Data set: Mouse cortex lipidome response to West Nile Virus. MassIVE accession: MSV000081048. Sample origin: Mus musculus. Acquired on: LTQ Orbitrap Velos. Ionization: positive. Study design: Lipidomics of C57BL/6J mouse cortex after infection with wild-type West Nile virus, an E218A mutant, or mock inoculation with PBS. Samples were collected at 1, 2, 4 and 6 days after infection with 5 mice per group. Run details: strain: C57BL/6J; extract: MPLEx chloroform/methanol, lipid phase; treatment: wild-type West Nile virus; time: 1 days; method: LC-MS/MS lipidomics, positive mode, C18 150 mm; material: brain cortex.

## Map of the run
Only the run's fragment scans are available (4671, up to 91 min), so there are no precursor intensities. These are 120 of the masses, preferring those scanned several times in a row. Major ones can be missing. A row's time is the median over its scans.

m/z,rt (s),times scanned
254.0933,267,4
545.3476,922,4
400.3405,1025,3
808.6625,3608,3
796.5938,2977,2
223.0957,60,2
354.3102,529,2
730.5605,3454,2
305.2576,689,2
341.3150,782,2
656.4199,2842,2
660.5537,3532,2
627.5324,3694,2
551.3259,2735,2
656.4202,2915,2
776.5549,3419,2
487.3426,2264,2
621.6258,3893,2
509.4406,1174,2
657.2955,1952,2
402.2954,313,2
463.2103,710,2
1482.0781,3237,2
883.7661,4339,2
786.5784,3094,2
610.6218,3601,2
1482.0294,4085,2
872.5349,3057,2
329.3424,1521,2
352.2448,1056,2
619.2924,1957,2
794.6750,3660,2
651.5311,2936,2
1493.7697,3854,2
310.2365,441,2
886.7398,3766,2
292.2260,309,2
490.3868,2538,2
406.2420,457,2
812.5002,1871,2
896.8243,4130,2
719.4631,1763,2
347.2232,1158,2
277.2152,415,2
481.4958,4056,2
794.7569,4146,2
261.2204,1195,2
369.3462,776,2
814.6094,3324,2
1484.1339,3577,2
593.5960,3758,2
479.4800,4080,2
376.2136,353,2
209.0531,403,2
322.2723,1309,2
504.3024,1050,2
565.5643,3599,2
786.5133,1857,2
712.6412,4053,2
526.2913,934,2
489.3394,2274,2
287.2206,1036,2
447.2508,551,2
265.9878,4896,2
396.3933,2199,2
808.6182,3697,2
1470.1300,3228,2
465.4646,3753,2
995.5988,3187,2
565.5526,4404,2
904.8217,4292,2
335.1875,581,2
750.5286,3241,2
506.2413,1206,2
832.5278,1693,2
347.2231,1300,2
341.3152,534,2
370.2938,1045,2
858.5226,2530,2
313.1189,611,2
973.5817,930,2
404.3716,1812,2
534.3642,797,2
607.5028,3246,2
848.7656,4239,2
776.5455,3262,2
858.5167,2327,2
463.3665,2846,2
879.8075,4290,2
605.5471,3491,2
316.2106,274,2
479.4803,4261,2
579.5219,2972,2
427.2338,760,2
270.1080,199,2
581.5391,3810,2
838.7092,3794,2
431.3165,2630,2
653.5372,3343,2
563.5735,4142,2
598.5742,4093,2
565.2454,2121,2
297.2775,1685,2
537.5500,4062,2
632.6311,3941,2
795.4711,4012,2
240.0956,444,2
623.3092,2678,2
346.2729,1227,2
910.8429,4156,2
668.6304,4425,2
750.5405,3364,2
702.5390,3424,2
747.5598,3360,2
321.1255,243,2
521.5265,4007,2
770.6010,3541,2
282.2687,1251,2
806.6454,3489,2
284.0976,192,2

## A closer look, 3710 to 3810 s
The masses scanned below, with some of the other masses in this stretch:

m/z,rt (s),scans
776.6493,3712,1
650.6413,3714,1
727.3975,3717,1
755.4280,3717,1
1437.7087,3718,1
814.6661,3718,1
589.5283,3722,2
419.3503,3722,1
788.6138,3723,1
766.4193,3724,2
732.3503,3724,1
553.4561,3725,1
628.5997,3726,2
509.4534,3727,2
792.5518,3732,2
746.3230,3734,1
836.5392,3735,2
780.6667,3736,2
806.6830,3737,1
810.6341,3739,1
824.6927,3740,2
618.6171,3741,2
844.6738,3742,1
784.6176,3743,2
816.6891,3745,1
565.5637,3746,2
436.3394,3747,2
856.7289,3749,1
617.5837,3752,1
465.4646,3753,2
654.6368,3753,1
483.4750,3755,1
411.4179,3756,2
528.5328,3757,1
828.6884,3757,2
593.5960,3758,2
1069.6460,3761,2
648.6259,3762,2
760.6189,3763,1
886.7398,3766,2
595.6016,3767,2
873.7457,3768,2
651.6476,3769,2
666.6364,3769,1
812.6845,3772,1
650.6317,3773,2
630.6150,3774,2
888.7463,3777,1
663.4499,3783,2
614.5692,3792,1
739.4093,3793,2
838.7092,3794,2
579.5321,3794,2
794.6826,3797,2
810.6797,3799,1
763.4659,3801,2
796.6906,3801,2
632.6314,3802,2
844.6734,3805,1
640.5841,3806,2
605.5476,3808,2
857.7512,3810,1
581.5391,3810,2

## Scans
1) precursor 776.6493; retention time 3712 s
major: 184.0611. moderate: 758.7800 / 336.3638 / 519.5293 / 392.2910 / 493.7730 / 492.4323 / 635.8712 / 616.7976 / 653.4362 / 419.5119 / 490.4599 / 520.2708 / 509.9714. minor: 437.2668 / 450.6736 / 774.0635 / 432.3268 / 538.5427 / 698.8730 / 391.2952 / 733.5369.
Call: Ion formula probably C44H91NO7P+. This scan alone may not settle the call.

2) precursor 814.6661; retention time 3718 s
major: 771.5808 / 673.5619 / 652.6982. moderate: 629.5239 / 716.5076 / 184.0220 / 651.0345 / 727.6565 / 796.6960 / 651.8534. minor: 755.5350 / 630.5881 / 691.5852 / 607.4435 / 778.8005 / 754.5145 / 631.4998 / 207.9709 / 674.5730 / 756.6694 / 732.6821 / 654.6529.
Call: Ion formula probably C47H93NO7P+. This scan alone may not settle the call. Some main peaks are unassigned, so the spectrum may be mixed.

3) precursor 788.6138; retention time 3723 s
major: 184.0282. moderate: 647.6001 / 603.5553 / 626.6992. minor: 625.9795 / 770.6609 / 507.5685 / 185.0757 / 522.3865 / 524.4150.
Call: Ion formula probably C44H87NO8P+. Confidence 0.80. Likely class: Glycerophospholipids.
Annotated peaks:
- 184.0282 C8H9O3P+•

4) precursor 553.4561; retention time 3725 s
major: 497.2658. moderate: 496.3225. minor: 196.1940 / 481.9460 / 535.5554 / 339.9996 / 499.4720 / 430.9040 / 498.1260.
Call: Ion formula probably C35H62NaO3+. This ion alone may not settle the call.

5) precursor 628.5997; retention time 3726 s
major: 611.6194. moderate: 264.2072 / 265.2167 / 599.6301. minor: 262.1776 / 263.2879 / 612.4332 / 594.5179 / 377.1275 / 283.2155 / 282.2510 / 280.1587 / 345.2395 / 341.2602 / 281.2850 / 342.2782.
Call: The ion is C42H78NO2+. This scan alone may not settle the call. Some main peaks are unassigned, so the spectrum may be mixed.

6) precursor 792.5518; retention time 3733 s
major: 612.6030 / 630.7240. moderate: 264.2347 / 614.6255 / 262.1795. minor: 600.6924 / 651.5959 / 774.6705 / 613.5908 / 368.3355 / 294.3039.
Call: The ion is C45H79NO8P+. This scan alone may not settle the call.

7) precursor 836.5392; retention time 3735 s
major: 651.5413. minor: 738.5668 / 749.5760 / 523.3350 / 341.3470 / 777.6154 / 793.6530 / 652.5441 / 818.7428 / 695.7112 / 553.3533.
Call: Ion formula probably C46H79NO10P+.

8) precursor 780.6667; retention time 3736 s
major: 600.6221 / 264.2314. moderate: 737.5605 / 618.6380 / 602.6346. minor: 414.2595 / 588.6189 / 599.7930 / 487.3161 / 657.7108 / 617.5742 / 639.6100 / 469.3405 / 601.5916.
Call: Likely formula C47H91NO8 ([M+H-H2O]+, ion C47H90NO7+). Confidence 0.92. Likely class: Sphingolipids. This scan alone may not settle the call.
Annotated peaks:
- 264.2314 C17H30NO+

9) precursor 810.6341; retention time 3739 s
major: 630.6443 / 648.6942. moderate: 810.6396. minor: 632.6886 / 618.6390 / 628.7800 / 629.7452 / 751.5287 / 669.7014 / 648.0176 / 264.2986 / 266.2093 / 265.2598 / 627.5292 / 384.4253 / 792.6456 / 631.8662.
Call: Ion formula probably C47H89NO7P+. This scan alone may not settle the call.

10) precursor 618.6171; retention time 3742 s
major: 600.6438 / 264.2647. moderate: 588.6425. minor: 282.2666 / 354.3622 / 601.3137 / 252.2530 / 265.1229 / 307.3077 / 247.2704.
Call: Ion formula probably C41H80NO2+. Some main peaks are unassigned, so the spectrum may be mixed.

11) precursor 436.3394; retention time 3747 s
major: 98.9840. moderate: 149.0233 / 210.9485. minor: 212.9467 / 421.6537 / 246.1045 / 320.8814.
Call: Ion formula probably C26H46NO4+. Some main peaks are unassigned, so the spectrum may be mixed.

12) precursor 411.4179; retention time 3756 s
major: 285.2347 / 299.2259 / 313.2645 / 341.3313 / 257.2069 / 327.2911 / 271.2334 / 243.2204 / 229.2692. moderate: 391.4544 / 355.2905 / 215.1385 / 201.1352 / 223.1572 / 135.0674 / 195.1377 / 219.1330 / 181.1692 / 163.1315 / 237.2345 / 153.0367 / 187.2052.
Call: Ion formula probably C27H55O2+. This scan alone may not settle the call. Some main peaks are unassigned, so the spectrum may be mixed.

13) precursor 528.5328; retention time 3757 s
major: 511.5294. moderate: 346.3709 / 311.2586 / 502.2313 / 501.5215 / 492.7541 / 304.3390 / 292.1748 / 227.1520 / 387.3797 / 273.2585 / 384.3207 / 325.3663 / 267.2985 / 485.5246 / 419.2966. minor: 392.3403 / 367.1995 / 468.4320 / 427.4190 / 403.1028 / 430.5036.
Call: Ion formula probably C33H70NO3+.

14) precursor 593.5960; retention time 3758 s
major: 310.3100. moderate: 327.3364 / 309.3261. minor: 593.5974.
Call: [M+H]+ of C38H76N2O2; probably CCCCCCCCCCCCCCCCCC(=O)NCCNC(=O)CCCCCCCCCCCCCCCCC or a near isomer. Confidence 0.75. Likely class: Fatty Acyls.
Annotated peaks:
- 309.3261 C20H41N2+
- 310.3100 C20H40NO+
- 327.3364 C20H43N2O+
- 593.5974 precursor

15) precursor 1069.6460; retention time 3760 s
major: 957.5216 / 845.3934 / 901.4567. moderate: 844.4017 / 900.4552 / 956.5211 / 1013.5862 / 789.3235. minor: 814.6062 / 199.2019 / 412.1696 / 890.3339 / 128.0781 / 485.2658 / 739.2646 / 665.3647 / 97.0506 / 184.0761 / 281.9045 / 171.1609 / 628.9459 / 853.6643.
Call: Precursor loses C4H8 to 1013.5862. By mass alone: 97.0506 C3H5N4+. No formula scored well. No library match.

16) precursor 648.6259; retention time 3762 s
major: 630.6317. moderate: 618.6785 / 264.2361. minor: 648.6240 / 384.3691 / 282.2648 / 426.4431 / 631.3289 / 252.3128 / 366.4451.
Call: Ion formula probably C42H82NO3+. This scan alone may not settle the call. Some main peaks are unassigned, so the spectrum may be mixed.

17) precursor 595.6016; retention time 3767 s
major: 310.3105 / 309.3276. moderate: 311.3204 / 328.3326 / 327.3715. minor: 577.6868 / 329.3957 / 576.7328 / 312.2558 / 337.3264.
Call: Ion formula probably C38H77N2O2+. What was isolated is the M+2 isotope of that ion. Confidence 0.56.

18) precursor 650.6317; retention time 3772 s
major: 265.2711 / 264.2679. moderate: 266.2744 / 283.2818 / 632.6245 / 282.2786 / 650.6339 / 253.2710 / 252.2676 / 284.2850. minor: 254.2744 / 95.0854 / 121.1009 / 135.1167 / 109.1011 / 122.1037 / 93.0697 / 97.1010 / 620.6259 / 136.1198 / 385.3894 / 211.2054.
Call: Ion formula probably C42H82NO3+. What was isolated is the M+2 isotope of that ion.

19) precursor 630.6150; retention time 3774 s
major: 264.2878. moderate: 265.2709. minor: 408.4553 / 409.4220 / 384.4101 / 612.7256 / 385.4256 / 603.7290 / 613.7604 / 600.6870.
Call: Ion formula probably C42H80NO2+. This scan alone may not settle the call. Some main peaks are unassigned, so the spectrum may be mixed.

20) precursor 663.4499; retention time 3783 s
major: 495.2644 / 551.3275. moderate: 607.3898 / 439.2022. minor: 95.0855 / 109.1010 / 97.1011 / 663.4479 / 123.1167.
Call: Likely Tris(2,4-di-tert-butylphenyl)phosphate, CC(C)(C)c1ccc(OP(=O)(Oc2ccc(C(C)(C)C)cc2C(C)(C)C)Oc2ccc(C(C)(C)C)cc2C(C)(C)C)c(C(C)(C)C)c1 (C42H63O4P, [M+H]+). Confidence 0.80. Likely class: Organic phosphoric acids and derivatives.
Structure candidates for C42H63O4P [M+H]+, most likely first:
- 0.80 Tris(2,4-di-tert-butylphenyl)phosphate, CC(C)(C)c1ccc(OP(=O)(Oc2ccc(C(C)(C)C)cc2C(C)(C)C)Oc2ccc(C(C)(C)C)cc2C(C)(C)C)c(C(C)(C)C)c1
- 0.04 tris(3,5-ditert-butylphenyl) phosphate, CC(C)(C)c1cc(OP(=O)(Oc2cc(C(C)(C)C)cc(C(C)(C)C)c2)Oc2cc(C(C)(C)C)cc(C(C)(C)C)c2)cc(C(C)(C)C)c1
- 0.16 not listed
Annotated peaks:
- 439.2022 C26H32O4P+
- 495.2644 C30H40O4P+ (loss of C12H24)
- 551.3275 C34H48O4P+ (loss of C8H16)
- 607.3898 C38H56O4P+ (loss of C4H8)
- 663.4479 precursor

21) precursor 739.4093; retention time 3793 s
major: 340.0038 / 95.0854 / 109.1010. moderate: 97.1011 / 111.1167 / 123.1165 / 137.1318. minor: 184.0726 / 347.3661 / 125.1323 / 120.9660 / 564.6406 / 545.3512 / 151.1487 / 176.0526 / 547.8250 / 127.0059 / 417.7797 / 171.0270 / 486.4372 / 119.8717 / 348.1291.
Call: By mass alone: 137.1318 C10H17+, 125.1323 C9H17+, 123.1165 C9H15+, 111.1167 C8H15+, 109.1010 C8H13+, 97.1011 C7H13+, 95.0854 C7H11+. No formula scored well. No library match.

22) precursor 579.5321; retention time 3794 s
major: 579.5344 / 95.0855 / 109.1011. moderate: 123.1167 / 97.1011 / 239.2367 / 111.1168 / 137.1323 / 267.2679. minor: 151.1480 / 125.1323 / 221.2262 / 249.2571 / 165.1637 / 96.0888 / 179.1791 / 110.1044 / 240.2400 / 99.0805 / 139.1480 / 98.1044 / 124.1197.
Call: Ion formula probably C37H71O4+.
Annotated peaks:
- 95.0855 C7H11+
- 97.1011 C7H13+
- 109.1011 C8H13+
- 111.1168 C8H15+
- 123.1167 C9H15+
- 125.1323 C9H17+
- 137.1323 C10H17+
- 151.1480 C11H19+
- 165.1637 C12H21+
- 221.2262 C16H29+
- 239.2367 C16H31O+
- 249.2571 C18H33+
- 267.2679 C18H35O+
- 579.5344 precursor

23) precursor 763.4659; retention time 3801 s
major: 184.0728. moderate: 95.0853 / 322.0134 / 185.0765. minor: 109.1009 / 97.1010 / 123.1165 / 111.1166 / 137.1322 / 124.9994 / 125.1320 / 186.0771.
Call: By mass alone: 123.1165 C9H15+, 109.1009 C8H13+, 97.1010 C7H13+, 95.0853 C7H11+. No formula scored well. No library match.

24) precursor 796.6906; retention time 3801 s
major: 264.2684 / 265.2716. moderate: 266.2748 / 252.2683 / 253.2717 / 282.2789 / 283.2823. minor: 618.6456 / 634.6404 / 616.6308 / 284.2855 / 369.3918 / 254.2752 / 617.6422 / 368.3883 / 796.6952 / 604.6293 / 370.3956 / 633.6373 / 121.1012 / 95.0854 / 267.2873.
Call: Ion formula probably C48H92NO7+. What was isolated is the M+2 isotope of that ion.

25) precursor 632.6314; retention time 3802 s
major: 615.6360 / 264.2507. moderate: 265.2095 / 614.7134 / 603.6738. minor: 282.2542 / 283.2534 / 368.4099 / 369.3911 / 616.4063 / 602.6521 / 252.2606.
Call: The ion is C42H82NO2+. This scan alone may not settle the call. Some main peaks are unassigned, so the spectrum may be mixed.

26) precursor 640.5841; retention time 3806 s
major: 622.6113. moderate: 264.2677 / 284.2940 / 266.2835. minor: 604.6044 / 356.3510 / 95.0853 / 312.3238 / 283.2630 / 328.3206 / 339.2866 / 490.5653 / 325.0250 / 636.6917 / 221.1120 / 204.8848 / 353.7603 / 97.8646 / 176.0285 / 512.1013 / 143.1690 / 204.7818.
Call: The ion is C39H78NO5+. Some main peaks are unassigned, so the spectrum may be mixed.

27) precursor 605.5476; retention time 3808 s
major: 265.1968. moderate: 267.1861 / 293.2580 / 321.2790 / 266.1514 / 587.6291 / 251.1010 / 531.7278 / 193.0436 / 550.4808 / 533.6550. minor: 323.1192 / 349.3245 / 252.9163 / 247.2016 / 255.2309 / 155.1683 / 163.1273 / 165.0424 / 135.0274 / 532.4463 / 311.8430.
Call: Ion formula probably C39H73O4+. This scan alone may not settle the call.

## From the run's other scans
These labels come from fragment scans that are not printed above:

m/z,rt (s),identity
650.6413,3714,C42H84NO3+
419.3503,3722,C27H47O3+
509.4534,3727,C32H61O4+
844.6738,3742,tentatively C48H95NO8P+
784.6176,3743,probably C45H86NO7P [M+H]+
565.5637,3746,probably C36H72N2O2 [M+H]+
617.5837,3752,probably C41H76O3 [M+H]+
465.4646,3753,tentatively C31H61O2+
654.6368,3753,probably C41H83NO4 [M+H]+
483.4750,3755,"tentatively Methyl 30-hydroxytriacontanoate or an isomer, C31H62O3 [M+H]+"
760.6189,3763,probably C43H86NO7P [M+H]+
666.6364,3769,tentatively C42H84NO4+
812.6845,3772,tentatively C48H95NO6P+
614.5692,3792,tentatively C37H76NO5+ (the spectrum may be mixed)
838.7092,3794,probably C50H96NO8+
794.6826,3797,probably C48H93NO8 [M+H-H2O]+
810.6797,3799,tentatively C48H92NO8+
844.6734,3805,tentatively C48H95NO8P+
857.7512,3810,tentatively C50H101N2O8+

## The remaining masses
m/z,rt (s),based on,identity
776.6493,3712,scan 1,tentatively C44H91NO7P+
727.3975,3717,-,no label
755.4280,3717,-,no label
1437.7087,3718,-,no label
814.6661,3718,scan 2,tentatively C47H93NO7P+ (the spectrum may be mixed)
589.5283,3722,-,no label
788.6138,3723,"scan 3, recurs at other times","tentatively C44H87NO8P+ (perhaps background, or a peak's tail)"
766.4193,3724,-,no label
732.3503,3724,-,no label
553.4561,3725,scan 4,tentatively C35H62NaO3+
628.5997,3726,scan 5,probably C42H78NO2+ (the spectrum may be mixed)
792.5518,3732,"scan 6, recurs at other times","probably C45H79NO8P+ (perhaps background, or a peak's tail)"
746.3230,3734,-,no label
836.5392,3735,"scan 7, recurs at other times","tentatively C46H79NO10P+ (perhaps background, or a peak's tail)"
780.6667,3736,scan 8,probably C47H91NO8 [M+H-H2O]+
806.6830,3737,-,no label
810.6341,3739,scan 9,tentatively C47H89NO7P+
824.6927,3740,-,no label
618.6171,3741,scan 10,tentatively C41H80NO2+ (the spectrum may be mixed)
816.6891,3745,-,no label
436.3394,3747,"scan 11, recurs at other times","tentatively C26H46NO4+ (the spectrum may be mixed) (perhaps background, or a peak's tail)"
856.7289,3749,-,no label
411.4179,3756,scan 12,tentatively C27H55O2+ (the spectrum may be mixed)
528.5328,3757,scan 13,tentatively C33H70NO3+
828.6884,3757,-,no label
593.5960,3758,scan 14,"likely CCCCCCCCCCCCCCCCCC(=O)NCCNC(=O)CCCCCCCCCCCCCCCCC or an isomer, C38H76N2O2 [M+H]+, usually a lab contaminant"
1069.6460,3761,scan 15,no label
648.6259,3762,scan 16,tentatively C42H82NO3+ (the spectrum may be mixed)
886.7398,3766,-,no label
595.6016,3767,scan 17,perhaps an isotope peak of C38H77N2O2+
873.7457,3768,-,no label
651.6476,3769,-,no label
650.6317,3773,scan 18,perhaps an isotope peak of C42H82NO3+
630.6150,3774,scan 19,tentatively C42H80NO2+ (the spectrum may be mixed)
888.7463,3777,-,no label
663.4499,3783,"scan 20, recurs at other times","likely Tris(2,4-di-tert-butylphenyl)phosphate, C42H63O4P [M+H]+, usually a lab contaminant (perhaps background, or a peak's tail)"
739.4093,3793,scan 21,no label
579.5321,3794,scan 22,tentatively C37H71O4+
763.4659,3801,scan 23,no label
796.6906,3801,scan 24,perhaps an isotope peak of C48H92NO7+
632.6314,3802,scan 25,probably C42H82NO2+ (the spectrum may be mixed)
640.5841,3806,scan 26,probably C39H78NO5+ (the spectrum may be mixed)
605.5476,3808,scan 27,tentatively C39H73O4+
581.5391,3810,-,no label